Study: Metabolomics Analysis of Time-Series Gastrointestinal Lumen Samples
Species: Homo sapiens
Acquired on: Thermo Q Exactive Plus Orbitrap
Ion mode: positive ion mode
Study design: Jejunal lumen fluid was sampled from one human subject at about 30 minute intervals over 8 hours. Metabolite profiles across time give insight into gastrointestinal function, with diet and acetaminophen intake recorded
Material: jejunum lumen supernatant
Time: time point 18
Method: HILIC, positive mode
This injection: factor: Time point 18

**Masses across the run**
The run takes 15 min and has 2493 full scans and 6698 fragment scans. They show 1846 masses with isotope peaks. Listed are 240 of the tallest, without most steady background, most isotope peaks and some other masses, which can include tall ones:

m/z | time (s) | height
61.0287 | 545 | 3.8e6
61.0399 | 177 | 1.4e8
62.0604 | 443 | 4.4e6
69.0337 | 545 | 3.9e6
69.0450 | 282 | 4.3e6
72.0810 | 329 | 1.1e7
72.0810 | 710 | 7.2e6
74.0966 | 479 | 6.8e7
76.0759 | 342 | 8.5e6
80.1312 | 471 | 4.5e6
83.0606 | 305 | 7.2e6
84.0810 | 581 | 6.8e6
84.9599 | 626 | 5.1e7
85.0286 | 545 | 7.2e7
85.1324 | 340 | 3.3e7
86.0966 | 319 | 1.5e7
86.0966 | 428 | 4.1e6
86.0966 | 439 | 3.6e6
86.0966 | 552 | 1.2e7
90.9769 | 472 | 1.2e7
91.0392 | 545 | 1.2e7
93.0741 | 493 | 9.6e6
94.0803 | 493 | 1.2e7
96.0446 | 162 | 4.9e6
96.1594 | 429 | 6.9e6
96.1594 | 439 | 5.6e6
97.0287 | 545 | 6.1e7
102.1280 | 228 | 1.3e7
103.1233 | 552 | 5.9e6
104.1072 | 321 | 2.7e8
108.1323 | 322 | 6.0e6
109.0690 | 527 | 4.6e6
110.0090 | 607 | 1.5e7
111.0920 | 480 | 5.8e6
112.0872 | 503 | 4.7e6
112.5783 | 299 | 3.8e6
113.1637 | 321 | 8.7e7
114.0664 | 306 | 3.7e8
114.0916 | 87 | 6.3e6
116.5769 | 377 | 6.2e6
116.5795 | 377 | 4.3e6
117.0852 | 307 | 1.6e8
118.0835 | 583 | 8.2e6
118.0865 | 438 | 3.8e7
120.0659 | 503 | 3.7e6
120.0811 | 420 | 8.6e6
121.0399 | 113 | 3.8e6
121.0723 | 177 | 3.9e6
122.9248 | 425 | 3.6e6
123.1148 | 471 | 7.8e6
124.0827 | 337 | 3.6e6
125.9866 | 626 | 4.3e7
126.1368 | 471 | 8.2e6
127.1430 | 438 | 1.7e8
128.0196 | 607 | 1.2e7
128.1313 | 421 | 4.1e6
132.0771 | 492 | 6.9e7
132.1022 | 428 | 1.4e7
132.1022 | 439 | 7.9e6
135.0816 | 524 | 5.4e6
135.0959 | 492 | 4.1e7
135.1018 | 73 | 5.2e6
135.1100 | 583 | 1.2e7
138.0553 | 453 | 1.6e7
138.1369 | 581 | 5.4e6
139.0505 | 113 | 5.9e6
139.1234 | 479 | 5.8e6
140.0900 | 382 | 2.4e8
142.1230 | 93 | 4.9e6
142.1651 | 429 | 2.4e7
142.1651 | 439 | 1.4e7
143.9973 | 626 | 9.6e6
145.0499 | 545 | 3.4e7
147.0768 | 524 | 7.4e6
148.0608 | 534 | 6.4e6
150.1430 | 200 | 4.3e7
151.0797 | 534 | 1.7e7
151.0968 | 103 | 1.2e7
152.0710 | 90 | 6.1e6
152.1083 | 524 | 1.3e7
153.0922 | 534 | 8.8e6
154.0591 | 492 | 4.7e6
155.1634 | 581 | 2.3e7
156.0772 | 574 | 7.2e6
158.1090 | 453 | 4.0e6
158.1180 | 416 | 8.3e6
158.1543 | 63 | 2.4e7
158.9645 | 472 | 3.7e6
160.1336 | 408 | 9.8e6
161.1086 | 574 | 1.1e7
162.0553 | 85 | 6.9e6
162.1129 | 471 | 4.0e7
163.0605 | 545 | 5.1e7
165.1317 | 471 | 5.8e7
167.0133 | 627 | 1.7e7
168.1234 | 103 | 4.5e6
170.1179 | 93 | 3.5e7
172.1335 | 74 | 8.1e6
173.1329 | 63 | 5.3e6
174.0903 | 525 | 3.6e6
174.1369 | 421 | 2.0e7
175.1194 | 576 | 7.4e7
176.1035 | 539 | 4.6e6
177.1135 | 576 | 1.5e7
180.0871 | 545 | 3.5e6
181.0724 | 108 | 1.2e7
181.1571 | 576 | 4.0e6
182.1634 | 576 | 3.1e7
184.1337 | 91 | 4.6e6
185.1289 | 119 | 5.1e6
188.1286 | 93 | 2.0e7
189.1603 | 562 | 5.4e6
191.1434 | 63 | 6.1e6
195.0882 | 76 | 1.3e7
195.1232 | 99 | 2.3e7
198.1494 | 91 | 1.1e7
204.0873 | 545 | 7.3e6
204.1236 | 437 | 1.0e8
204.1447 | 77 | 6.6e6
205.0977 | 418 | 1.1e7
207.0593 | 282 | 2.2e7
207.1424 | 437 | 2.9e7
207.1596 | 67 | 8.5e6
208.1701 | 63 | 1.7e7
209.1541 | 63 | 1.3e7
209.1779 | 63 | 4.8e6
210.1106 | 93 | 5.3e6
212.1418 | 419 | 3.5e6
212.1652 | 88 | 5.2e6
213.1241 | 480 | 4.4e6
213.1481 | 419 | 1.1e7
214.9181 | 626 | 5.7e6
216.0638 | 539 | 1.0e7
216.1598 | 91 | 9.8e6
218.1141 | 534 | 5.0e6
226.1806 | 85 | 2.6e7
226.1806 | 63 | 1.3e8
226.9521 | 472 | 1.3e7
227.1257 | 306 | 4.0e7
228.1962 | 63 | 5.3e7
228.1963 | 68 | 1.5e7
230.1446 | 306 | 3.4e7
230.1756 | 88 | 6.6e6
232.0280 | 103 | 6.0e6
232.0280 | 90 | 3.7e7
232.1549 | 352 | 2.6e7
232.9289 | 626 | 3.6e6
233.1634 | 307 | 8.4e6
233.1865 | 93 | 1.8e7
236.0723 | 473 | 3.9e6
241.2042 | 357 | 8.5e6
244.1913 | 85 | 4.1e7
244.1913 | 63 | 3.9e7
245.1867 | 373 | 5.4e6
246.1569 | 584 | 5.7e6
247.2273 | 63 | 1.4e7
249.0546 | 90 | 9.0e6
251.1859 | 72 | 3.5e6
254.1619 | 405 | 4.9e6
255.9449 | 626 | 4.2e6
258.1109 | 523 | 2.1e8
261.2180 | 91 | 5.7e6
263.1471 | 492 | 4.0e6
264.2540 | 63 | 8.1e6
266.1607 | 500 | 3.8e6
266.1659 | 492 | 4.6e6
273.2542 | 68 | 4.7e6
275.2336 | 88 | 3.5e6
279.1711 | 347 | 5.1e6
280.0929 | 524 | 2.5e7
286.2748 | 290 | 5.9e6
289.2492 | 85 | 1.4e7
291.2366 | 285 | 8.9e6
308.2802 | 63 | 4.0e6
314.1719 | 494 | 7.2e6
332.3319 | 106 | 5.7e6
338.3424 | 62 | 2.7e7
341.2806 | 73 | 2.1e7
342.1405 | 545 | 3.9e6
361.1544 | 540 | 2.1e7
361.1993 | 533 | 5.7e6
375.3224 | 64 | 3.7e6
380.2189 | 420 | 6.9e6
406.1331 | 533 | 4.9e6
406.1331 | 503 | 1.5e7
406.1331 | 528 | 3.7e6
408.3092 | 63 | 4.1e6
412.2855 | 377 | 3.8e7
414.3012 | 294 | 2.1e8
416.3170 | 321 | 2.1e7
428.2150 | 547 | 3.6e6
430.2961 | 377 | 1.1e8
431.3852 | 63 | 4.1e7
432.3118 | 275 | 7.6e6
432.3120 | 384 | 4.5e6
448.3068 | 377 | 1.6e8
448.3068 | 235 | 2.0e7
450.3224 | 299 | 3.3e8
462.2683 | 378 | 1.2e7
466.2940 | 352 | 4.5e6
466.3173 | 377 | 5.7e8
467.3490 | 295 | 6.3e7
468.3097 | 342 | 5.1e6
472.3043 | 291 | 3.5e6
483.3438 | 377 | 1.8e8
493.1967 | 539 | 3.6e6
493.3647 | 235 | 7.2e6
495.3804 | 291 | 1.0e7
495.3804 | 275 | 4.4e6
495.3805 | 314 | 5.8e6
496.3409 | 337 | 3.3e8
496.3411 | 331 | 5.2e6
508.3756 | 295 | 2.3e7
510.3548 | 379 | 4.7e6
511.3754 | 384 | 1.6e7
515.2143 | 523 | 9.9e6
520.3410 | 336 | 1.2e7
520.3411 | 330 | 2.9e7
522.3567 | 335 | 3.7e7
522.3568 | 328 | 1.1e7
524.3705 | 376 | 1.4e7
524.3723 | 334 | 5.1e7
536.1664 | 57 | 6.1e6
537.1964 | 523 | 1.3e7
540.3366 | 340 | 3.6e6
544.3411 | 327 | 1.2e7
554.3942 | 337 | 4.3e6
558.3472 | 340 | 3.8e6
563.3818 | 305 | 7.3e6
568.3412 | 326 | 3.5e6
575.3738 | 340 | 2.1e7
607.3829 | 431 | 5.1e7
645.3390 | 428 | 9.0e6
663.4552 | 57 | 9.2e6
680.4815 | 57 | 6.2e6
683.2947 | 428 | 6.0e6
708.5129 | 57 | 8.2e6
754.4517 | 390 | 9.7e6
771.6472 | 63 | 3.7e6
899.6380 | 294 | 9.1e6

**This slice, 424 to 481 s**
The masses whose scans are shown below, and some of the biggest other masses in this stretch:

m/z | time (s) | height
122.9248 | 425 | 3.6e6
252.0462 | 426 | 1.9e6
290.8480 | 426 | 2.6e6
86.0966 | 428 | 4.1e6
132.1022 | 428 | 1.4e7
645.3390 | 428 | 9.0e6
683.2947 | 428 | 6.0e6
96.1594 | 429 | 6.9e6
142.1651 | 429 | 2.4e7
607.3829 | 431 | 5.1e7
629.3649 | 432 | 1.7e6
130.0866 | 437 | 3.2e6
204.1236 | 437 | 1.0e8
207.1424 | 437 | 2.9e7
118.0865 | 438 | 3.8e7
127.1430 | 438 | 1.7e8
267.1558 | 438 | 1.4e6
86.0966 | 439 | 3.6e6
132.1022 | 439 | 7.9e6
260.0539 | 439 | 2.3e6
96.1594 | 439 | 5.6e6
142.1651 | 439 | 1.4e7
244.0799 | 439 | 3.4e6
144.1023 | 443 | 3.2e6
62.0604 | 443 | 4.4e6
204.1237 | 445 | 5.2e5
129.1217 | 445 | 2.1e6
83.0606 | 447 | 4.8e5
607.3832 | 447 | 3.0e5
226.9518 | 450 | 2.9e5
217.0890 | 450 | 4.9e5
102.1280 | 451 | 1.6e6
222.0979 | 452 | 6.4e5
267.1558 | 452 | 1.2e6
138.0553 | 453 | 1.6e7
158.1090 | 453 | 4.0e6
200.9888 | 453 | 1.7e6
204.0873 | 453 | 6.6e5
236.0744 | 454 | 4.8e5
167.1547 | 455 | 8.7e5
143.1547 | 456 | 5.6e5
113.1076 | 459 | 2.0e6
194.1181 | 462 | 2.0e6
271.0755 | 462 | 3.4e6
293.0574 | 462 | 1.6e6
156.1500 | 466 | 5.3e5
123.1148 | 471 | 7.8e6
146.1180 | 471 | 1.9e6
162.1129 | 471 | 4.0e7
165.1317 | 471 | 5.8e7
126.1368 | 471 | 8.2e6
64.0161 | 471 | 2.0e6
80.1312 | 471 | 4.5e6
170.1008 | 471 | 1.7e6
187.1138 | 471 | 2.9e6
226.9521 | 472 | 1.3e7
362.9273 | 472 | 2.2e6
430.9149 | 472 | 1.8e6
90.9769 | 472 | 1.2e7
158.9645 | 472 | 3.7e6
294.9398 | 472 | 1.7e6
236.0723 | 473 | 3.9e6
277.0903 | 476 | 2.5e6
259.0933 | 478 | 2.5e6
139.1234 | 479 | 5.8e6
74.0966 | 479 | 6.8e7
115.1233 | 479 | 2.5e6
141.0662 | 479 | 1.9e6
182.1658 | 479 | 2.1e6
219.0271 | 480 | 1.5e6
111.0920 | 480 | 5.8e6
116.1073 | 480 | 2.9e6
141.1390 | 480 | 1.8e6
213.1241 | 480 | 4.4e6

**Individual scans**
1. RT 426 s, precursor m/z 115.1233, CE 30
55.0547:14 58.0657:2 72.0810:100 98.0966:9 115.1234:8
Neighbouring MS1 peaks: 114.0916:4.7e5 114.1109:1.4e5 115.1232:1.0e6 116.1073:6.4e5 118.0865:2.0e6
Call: C6H15N2+; most likely C6H14N2 as [M+H]+. No structure assigned. Confidence 0.74.
Fragment ions: 115.1234: precursor; 98.0966: C6H12N+ (NH3 lost); 72.0810: C4H10N+ (C2H5N lost); 55.0547: C4H7+ (C2H8N2 lost)
Chance of each structure for C6H14N2 [M+H]+: 2,4,5-trimethylimidazolidine, CC1NC(C)C(C)N1 (4%); 2-methyl-1,3-diazepane, CC1NCCCCN1 (4%); N'-ethenylbutane-1,4-diamine, C=CNCCCCN (4%); 2-(aziridin-1-yl)-2-methylpropan-1-amine, CC(C)(CN)N1CC1 (3%); something else (85%)

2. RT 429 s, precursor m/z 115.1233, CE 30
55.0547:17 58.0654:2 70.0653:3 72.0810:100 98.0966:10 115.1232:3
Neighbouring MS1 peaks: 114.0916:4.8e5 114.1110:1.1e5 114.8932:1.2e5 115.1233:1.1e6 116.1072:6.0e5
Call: C6H15N2+; most likely C6H14N2 as [M+H]+. No structure assigned. Confidence 0.74.
Fragment ions: 115.1232: precursor; 98.0966: C6H12N+ (NH3 lost); 72.0810: C4H10N+ (C2H5N lost); 55.0547: C4H7+ (C2H8N2 lost)
Chance of each structure for C6H14N2 [M+H]+: 2,4,5-trimethylimidazolidine, CC1NC(C)C(C)N1 (4%); 2-methyl-1,3-diazepane, CC1NCCCCN1 (4%); N'-ethenylbutane-1,4-diamine, C=CNCCCCN (4%); 2-(aziridin-1-yl)-2-methylpropan-1-amine, CC(C)(CN)N1CC1 (3%); something else (85%)

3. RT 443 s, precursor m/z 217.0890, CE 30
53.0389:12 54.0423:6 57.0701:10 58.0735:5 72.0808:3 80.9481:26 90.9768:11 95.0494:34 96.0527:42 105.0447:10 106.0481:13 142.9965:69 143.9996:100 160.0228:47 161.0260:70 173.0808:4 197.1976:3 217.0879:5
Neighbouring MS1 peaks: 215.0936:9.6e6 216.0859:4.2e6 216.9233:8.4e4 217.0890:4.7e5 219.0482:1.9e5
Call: Losses from the precursor: C4H8 to 161.0260. Small ions: 95.0494 C6H7O+, 57.0701 C4H9+, 53.0389 C4H5+.

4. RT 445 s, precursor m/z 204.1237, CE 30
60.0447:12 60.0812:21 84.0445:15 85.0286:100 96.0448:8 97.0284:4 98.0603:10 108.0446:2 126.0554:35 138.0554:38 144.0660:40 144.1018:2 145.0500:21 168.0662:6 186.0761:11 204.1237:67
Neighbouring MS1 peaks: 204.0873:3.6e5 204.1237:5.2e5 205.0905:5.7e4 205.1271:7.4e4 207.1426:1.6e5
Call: [M]+ of C9H18NO4; a weak lead is Acetylcarnitine, CC(=O)OC(CC(=O)O)C[N+](C)(C)C or something close to it. Confidence 0.58.
Fragment ions: 204.1237: precursor; 145.0500: C6H9O4+ (C3H9N lost); 144.0660: C6H10NO3+ (C3H8O lost); 138.0554: C7H8NO2+; 126.0554: C6H8NO2+; 98.0603: C5H8NO+ (C4H10O3 lost); 97.0284: C5H5O2+; 96.0448: C5H6NO+; 85.0286: C4H5O2+ (C5H13NO2 lost); 84.0445: C4H6NO+ (C5H12O3 lost); 60.0812: C3H10N+ (C6H8O4 lost); 60.0447: C2H6NO+ (C7H12O3 lost)

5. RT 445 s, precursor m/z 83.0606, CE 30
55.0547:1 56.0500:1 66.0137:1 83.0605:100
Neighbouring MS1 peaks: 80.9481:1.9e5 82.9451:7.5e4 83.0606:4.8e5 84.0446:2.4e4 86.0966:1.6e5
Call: C4H7N2+; most likely C4H6N2 as [M+H]+. No structure assigned.

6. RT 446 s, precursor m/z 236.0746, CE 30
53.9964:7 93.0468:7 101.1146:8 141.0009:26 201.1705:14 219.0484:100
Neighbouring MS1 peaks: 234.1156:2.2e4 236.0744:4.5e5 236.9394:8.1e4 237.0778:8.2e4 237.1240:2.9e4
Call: Tentative composition C12H14NO2S+. Confidence 0.86.
Fragment ions: 219.0484: C12H11O2S+ (NH3 lost); 141.0009: C6H5O2S+ (C6H9N lost)

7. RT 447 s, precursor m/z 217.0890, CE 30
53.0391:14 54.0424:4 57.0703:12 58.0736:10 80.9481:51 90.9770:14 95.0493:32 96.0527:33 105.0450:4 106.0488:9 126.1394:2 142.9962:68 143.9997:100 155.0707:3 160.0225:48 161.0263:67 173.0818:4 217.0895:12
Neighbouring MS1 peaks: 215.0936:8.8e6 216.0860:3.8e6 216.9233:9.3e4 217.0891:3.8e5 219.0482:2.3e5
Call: Losses from the precursor: C4H8 to 161.0263. Small ions: 95.0493 C6H7O+, 57.0703 C4H9+, 53.0391 C4H5+.

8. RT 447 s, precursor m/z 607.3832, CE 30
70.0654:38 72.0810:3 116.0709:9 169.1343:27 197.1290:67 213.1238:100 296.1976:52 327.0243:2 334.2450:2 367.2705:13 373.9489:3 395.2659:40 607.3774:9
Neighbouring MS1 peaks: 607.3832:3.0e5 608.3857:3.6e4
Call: [M+H]+ of C30H50N6O7; a weak lead is CC(C)C(NC(=O)C1CCCN1)C(=O)NC(C(=O)NC(C(=O)N1CCCC1C(=O)N1CCCC1C(=O)O)C(C)C)C(C)C or something close to it. Confidence 0.62.
Fragment ions: 607.3774: precursor; 395.2659: C20H35N4O4+; 296.1976: C15H26N3O3+; 213.1238: C10H17N2O3+; 197.1290: C10H17N2O2+; 169.1343: C9H17N2O+; 116.0709: C5H10NO2+; 70.0654: C4H8N+

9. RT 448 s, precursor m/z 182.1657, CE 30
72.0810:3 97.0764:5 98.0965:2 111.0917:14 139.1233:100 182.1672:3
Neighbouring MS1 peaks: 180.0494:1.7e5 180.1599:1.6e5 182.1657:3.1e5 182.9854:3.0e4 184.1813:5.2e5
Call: C10H20N3+; most likely C10H19N3 as [M+H]+. No structure assigned. Confidence 0.82.
Fragment ions: 182.1672: precursor; 139.1233: C8H15N2+ (C2H5N lost); 111.0917: C6H11N2+ (C4H9N lost); 97.0764: C5H9N2+ (C5H11N lost)

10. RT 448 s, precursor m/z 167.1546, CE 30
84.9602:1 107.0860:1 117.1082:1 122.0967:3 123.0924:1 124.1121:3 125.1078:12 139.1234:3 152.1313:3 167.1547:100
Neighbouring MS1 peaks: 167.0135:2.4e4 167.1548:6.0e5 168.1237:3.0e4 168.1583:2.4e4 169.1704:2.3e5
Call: Composition C10H19N2+; not identified further. Confidence 1.00.
Fragment ions: 167.1547: precursor; 139.1234: C8H15N2+ (C2H4 lost); 125.1078: C7H13N2+ (C3H6 lost); 124.1121: C8H14N+ (C2H5N lost); 123.0924: C7H11N2+ (C3H8 lost); 122.0967: C8H12N+ (C2H7N lost); 107.0860: C8H11+ (C2H8N2 lost)

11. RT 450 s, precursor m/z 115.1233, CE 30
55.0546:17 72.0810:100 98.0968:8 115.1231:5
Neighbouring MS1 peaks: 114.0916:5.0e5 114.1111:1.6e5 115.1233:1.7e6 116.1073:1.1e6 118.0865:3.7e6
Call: C6H15N2+; most likely C6H14N2 as [M+H]+. No structure assigned. Confidence 0.74.
Fragment ions: 115.1231: precursor; 98.0968: C6H12N+ (NH3 lost); 72.0810: C4H10N+ (C2H5N lost); 55.0546: C4H7+ (C2H8N2 lost)
Chance of each structure for C6H14N2 [M+H]+: 2,4,5-trimethylimidazolidine, CC1NC(C)C(C)N1 (4%); 2-methyl-1,3-diazepane, CC1NCCCCN1 (4%); N'-ethenylbutane-1,4-diamine, C=CNCCCCN (4%); 2-(aziridin-1-yl)-2-methylpropan-1-amine, CC(C)(CN)N1CC1 (3%); something else (85%)

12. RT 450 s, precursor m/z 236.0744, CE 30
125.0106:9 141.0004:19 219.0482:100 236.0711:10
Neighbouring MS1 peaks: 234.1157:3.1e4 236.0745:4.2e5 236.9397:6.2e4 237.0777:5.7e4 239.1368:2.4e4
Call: Tentative composition C12H14NO2S+. Confidence 0.73.
Fragment ions: 219.0482: C12H11O2S+ (NH3 lost); 141.0004: C6H5O2S+ (C6H9N lost)

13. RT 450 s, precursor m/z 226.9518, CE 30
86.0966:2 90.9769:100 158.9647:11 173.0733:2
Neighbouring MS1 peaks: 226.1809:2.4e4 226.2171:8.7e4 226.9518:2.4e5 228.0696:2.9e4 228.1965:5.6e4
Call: Reads as salt cluster ion. Confidence 0.65.

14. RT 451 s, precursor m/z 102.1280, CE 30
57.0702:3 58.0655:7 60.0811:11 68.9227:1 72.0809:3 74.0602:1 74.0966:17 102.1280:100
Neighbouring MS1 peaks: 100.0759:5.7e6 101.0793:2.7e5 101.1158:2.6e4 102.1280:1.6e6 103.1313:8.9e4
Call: Composition C6H16N+; not identified further. Confidence 1.00.
Fragment ions: 102.1280: precursor; 74.0966: C4H12N+ (C2H4 lost); 72.0809: C4H10N+ (C2H6 lost); 60.0811: C3H10N+ (C3H6 lost); 58.0655: C3H8N+ (C3H8 lost); 57.0702: C4H9+ (C2H7N lost)

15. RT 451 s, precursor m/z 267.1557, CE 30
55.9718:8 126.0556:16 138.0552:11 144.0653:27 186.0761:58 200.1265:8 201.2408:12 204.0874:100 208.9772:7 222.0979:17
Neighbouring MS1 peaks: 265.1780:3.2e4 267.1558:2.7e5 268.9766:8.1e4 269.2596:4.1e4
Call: Tentatively CCOC1OC(CO)C(O)C(O)C1NC(C)=O (C10H19NO6, [M+NH4]+). Confidence 0.54.
Fragment ions: 222.0979: C8H16NO6+ (C2H7N lost); 204.0874: C8H14NO5+; 186.0761: C8H12NO4+; 144.0653: C6H10NO3+; 138.0552: C7H8NO2+; 126.0556: C6H8NO2+
Chance of each structure for C10H19NO6 [M+NH4]+: CCOC1OC(CO)C(O)C(O)C1NC(C)=O (54%); something else (46%)

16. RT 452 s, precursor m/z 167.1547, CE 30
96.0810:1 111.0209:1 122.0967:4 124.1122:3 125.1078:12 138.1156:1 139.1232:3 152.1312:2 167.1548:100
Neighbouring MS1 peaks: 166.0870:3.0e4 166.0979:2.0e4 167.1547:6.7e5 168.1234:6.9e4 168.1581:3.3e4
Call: Composition C10H19N2+; not identified further. Confidence 1.00.
Fragment ions: 167.1548: precursor; 139.1232: C8H15N2+ (C2H4 lost); 125.1078: C7H13N2+ (C3H6 lost); 124.1122: C8H14N+ (C2H5N lost); 122.0967: C8H12N+ (C2H7N lost); 96.0810: C6H10N+ (C4H9N lost)

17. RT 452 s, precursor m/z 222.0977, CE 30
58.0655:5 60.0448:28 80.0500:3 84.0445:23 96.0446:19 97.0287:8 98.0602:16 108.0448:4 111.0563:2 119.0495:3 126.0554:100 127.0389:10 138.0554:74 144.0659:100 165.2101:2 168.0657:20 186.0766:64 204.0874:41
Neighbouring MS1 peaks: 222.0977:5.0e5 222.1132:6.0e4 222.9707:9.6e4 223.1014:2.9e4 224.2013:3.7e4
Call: Elutes with scan 15, which has this ion among its fragments, so it may be a piece formed before the scan. Going by this scan only: [M+H]+ of N-acetylglucosamine (C8H15NO6); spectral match. CC(O)=NC1C(O)OC(CO)C(O)C1O Alternative with the same formula: N-Acetyl-D-Mannosamine (CC(=O)NC(C=O)C(O)C(O)C(O)CO).
Fragment ions: 204.0874: C8H14NO5+ (H2O lost); 186.0766: C8H12NO4+ (2 H2O lost); 168.0657: C8H10NO3+ (3 H2O lost); 144.0659: C6H10NO3+ (C2H6O3 lost); 138.0554: C7H8NO2+; 127.0389: C6H7O3+; 126.0554: C6H8NO2+; 108.0448: C6H6NO+; 98.0602: C5H8NO+ (C3H8O5 lost); 97.0287: C5H5O2+; 96.0446: C5H6NO+; 84.0445: C4H6NO+ (C4H10O5 lost); 80.0500: C5H6N+; 60.0448: C2H6NO+ (C6H10O5 lost)

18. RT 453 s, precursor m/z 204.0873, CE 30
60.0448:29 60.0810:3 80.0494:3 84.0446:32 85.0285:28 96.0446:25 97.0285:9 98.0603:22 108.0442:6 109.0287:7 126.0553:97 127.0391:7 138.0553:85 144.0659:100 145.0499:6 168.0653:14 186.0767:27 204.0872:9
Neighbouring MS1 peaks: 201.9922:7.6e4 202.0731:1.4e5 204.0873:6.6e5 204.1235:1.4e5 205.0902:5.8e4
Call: Comes out with scan 17, and together they fit one molecule, C8H15NO6, as [M+H]+ there and [M+H-H2O]+ here. The ion is then C8H14NO5+.
Fragment ions: 204.0872: precursor; 186.0767: C8H12NO4+ (H2O lost); 168.0653: C8H10NO3+ (2 H2O lost); 145.0499: C6H9O4+ (C2H5NO lost); 144.0659: C6H10NO3+ (C2H4O2 lost); 138.0553: C7H8NO2+; 127.0391: C6H7O3+ (C2H7NO2 lost); 126.0553: C6H8NO2+ (C2H6O3 lost); 109.0287: C6H5O2+; 108.0442: C6H6NO+; 98.0603: C5H8NO+ (C3H6O4 lost); 97.0285: C5H5O2+ (C3H9NO3 lost); 96.0446: C5H6NO+ (C3H8O4 lost); 85.0285: C4H5O2+ (C4H9NO3 lost); 84.0446: C4H6NO+ (C4H8O4 lost); 60.0448: C2H6NO+ (C6H8O4 lost)

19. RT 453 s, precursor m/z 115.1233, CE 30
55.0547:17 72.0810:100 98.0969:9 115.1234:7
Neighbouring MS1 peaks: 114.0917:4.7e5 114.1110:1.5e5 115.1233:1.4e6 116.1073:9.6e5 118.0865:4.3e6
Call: C6H15N2+; most likely C6H14N2 as [M+H]+. No structure assigned. Confidence 0.74.
Fragment ions: 115.1234: precursor; 98.0969: C6H12N+ (NH3 lost); 72.0810: C4H10N+ (C2H5N lost); 55.0547: C4H7+ (C2H8N2 lost)
Chance of each structure for C6H14N2 [M+H]+: 2,4,5-trimethylimidazolidine, CC1NC(C)C(C)N1 (4%); 2-methyl-1,3-diazepane, CC1NCCCCN1 (4%); N'-ethenylbutane-1,4-diamine, C=CNCCCCN (4%); 2-(aziridin-1-yl)-2-methylpropan-1-amine, CC(C)(CN)N1CC1 (3%); something else (85%)

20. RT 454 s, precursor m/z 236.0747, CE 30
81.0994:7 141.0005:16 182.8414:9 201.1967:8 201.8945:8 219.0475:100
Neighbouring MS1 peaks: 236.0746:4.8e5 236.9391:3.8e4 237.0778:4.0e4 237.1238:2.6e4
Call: [M+NH4]+ of C12H10O2S, probably Diphenylsulfone, O=S(=O)(c1ccccc1)c1ccccc1. This scan alone may not settle the call. Confidence 0.76.
Fragment ions: 219.0475: C12H11O2S+ (NH3 lost); 141.0005: C6H5O2S+ (piece *S(=O)(=O)c1ccccc1)
Chance of each structure for C12H10O2S [M+NH4]+: Diphenylsulfone, O=S(=O)(c1ccccc1)c1ccccc1 (76%); something else (24%)

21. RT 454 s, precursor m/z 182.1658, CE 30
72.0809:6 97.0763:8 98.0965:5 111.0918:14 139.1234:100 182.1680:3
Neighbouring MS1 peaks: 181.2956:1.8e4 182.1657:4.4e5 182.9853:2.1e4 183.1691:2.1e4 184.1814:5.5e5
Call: C10H20N3+; most likely C10H19N3 as [M+H]+. No structure assigned. Confidence 0.82.
Fragment ions: 139.1234: C8H15N2+ (C2H5N lost); 111.0918: C6H11N2+ (C4H9N lost); 98.0965: C6H12N+ (C4H8N2 lost); 97.0763: C5H9N2+ (C5H11N lost); 72.0809: C4H10N+ (C6H10N2 lost)

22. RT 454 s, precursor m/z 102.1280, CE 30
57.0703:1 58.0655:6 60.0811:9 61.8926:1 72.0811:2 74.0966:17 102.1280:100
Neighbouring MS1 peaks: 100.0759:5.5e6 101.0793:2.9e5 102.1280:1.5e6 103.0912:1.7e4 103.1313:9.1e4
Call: Composition C6H16N+; not identified further. Confidence 1.00.
Fragment ions: 102.1280: precursor; 74.0966: C4H12N+ (C2H4 lost); 72.0811: C4H10N+ (C2H6 lost); 60.0811: C3H10N+ (C3H6 lost); 58.0655: C3H8N+ (C3H8 lost); 57.0703: C4H9+ (C2H7N lost)

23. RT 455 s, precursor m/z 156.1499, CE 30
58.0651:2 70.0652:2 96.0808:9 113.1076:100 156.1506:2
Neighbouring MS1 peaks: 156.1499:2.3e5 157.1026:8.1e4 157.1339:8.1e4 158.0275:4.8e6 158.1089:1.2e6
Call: C8H18N3+; most likely C8H17N3 as [M+H]+. No structure assigned. Confidence 0.88.
Fragment ions: 156.1506: precursor; 113.1076: C6H13N2+ (C2H5N lost); 96.0808: C6H10N+ (C2H8N2 lost)
Chance of each structure for C8H17N3 [M+H]+: 1-[2-(aziridin-1-yl)ethyl]piperazine, C1CN(CCN2CC2)CCN1 (10%); something else (90%)

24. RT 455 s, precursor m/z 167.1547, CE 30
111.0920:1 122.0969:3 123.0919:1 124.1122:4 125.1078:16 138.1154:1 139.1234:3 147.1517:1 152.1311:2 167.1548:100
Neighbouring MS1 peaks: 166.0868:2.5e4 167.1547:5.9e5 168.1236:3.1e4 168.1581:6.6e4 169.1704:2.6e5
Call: Composition C10H19N2+; not identified further. Confidence 1.00.
Fragment ions: 167.1548: precursor; 139.1234: C8H15N2+ (C2H4 lost); 125.1078: C7H13N2+ (C3H6 lost); 124.1122: C8H14N+ (C2H5N lost); 123.0919: C7H11N2+ (C3H8 lost); 122.0969: C8H12N+ (C2H7N lost)

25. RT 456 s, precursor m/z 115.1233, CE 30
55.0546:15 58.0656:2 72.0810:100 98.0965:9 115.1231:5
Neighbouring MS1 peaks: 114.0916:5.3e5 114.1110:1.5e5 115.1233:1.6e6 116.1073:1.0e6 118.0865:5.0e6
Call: C6H15N2+; most likely C6H14N2 as [M+H]+. No structure assigned. Confidence 0.74.
Fragment ions: 115.1231: precursor; 98.0965: C6H12N+ (NH3 lost); 72.0810: C4H10N+ (C2H5N lost); 55.0546: C4H7+ (C2H8N2 lost)
Chance of each structure for C6H14N2 [M+H]+: 2,4,5-trimethylimidazolidine, CC1NC(C)C(C)N1 (4%); 2-methyl-1,3-diazepane, CC1NCCCCN1 (4%); N'-ethenylbutane-1,4-diamine, C=CNCCCCN (4%); 2-(aziridin-1-yl)-2-methylpropan-1-amine, CC(C)(CN)N1CC1 (3%); something else (85%)

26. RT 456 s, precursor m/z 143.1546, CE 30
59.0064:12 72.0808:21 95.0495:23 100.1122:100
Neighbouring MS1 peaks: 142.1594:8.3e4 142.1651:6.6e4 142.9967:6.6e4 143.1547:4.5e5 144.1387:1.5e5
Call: Composition C8H19N2+; not identified further. Confidence 0.99.
Fragment ions: 100.1122: C6H14N+ (C2H5N lost); 72.0808: C4H10N+ (C4H9N lost)

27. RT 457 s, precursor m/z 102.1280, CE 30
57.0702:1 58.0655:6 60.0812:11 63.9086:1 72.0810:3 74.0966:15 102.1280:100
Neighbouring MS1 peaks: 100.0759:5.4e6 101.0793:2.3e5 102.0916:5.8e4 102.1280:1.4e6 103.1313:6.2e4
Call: Composition C6H16N+; not identified further. Confidence 1.00.
Fragment ions: 102.1280: precursor; 74.0966: C4H12N+ (C2H4 lost); 72.0810: C4H10N+ (C2H6 lost); 60.0812: C3H10N+ (C3H6 lost); 58.0655: C3H8N+ (C3H8 lost); 57.0702: C4H9+ (C2H7N lost)

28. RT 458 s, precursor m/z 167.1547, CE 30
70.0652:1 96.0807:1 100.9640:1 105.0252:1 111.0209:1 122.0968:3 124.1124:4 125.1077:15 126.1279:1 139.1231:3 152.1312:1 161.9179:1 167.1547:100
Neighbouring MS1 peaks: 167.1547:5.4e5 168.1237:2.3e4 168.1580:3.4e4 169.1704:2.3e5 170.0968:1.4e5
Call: Composition C10H19N2+; not identified further. Confidence 1.00.
Fragment ions: 167.1547: precursor; 139.1231: C8H15N2+ (C2H4 lost); 126.1279: C8H16N+ (C2H3N lost); 125.1077: C7H13N2+ (C3H6 lost); 124.1124: C8H14N+ (C2H5N lost); 122.0968: C8H12N+ (C2H7N lost); 96.0807: C6H10N+ (C4H9N lost); 70.0652: C4H8N+ (C6H11N lost)

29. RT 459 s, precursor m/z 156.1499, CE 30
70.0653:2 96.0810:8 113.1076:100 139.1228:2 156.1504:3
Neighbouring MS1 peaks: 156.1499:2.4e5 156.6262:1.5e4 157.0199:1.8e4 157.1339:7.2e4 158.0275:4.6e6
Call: C8H18N3+; most likely C8H17N3 as [M+H]+. No structure assigned. Confidence 0.87.
Fragment ions: 156.1504: precursor; 113.1076: C6H13N2+ (C2H5N lost); 96.0810: C6H10N+ (C2H8N2 lost)
Chance of each structure for C8H17N3 [M+H]+: 1-[2-(aziridin-1-yl)ethyl]piperazine, C1CN(CCN2CC2)CCN1 (10%); something else (90%)

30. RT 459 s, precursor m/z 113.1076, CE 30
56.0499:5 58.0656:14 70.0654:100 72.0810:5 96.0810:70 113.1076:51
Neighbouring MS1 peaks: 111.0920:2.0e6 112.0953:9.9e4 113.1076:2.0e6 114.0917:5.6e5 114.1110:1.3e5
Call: Composition C6H13N2+; not identified further. Confidence 1.00.
Fragment ions: 113.1076: precursor; 96.0810: C6H10N+ (NH3 lost); 72.0810: C4H10N+ (C2H3N lost); 70.0654: C4H8N+ (C2H5N lost); 58.0656: C3H8N+ (C3H5N lost); 56.0499: C3H6N+ (C3H7N lost)

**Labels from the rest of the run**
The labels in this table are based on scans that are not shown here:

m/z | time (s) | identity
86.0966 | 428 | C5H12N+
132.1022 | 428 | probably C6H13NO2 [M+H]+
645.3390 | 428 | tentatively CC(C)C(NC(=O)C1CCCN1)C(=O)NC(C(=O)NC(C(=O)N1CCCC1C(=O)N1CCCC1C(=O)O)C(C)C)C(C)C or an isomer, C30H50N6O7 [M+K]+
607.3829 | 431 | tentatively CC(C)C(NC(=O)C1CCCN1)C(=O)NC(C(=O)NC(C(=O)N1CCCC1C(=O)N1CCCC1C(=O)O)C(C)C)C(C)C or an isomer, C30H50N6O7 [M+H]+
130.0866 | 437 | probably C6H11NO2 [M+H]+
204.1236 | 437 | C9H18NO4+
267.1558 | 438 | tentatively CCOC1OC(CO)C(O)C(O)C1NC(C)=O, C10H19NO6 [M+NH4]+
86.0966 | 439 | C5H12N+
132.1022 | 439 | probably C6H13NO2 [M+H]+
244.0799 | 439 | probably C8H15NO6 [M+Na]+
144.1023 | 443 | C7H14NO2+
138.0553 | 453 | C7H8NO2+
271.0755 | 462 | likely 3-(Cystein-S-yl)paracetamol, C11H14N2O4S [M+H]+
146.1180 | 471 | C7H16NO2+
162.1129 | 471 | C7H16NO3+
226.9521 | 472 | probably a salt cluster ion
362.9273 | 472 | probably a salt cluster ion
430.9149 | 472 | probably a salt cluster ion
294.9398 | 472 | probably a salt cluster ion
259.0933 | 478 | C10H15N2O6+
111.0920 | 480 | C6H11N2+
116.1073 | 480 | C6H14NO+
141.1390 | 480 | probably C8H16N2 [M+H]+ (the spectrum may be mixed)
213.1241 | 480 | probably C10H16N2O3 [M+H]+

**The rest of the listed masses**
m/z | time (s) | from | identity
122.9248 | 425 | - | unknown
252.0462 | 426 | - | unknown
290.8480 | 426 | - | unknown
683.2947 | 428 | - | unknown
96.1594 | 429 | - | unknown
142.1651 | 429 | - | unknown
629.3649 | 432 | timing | probably [M+Na]+ of the molecule that gives 607.3829 (C30H50N6O7)
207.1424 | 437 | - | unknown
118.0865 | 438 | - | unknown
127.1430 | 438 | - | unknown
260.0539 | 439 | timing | probably [M+K]+ of the molecule that gives 244.0799 (C8H15NO6)
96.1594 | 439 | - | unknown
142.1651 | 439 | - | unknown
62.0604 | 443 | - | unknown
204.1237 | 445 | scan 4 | tentatively Acetylcarnitine or an isomer, C9H18NO4 [M]+
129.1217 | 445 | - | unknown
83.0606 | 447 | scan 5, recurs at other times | probably C4H6N2 [M+H]+ (perhaps background, or a peak's tail)
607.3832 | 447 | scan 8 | tentatively CC(C)C(NC(=O)C1CCCN1)C(=O)NC(C(=O)NC(C(=O)N1CCCC1C(=O)N1CCCC1C(=O)O)C(C)C)C(C)C or an isomer, C30H50N6O7 [M+H]+
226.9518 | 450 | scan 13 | probably a salt cluster ion
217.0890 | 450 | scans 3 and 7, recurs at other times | unknown (perhaps background, or a peak's tail)
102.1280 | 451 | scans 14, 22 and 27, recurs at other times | C6H16N+ (perhaps background, or a peak's tail)
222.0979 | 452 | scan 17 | putatively N-acetylglucosamine or an isomer, C8H15NO6 [M+H]+
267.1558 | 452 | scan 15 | tentatively CCOC1OC(CO)C(O)C(O)C1NC(C)=O, C10H19NO6 [M+NH4]+
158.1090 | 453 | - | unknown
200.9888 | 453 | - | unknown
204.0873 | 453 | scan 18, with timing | probably [M+H-H2O]+ of the molecule that gives 222.0979 (putatively N-acetylglucosamine or an isomer)
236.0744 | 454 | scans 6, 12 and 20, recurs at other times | likely Diphenylsulfone, C12H10O2S [M+NH4]+, usually a lab contaminant (perhaps background, or a peak's tail)
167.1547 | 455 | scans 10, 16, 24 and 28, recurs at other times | C10H19N2+ (perhaps background, or a peak's tail)
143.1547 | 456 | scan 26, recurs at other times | C8H19N2+ (perhaps background, or a peak's tail)
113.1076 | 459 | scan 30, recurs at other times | C6H13N2+ (perhaps background, or a peak's tail)
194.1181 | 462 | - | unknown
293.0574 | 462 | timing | probably [M+Na]+ of the molecule that gives 271.0755 (likely 3-(Cystein-S-yl)paracetamol)
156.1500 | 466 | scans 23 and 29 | probably C8H17N3 [M+H]+
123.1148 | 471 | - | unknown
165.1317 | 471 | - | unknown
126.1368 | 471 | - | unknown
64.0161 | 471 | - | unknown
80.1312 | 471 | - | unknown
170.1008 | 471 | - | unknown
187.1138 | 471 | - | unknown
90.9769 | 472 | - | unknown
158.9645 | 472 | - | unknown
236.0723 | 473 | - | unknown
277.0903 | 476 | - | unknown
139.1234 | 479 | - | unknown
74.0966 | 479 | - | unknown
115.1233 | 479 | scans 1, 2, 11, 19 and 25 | probably C6H14N2 [M+H]+
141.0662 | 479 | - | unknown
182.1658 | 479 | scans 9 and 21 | probably C10H19N3 [M+H]+
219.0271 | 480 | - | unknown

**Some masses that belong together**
- At 431 s, 2 masses probably come from one molecule, tentatively CC(C)C(NC(=O)C1CCCN1)C(=O)NC(C(=O)NC(C(=O)N1CCCC1C(=O)N1CCCC1C(=O)O)C(C)C)C(C)C or an isomer (C30H50N6O7): 607.3829 [M+H]+ and 629.3649 [M+Na]+.
- At 439 s, 2 masses probably come from one molecule, C8H15NO6: 244.0799 [M+Na]+ and 260.0539 [M+K]+.
- At 452 s, 2 masses probably come from one molecule, putatively N-acetylglucosamine or an isomer (C8H15NO6): 222.0979 [M+H]+ and 204.0873 [M+H-H2O]+.
- At 462 s, 2 masses probably come from one molecule, likely 3-(Cystein-S-yl)paracetamol (C11H14N2O4S): 271.0755 [M+H]+ and 293.0574 [M+Na]+.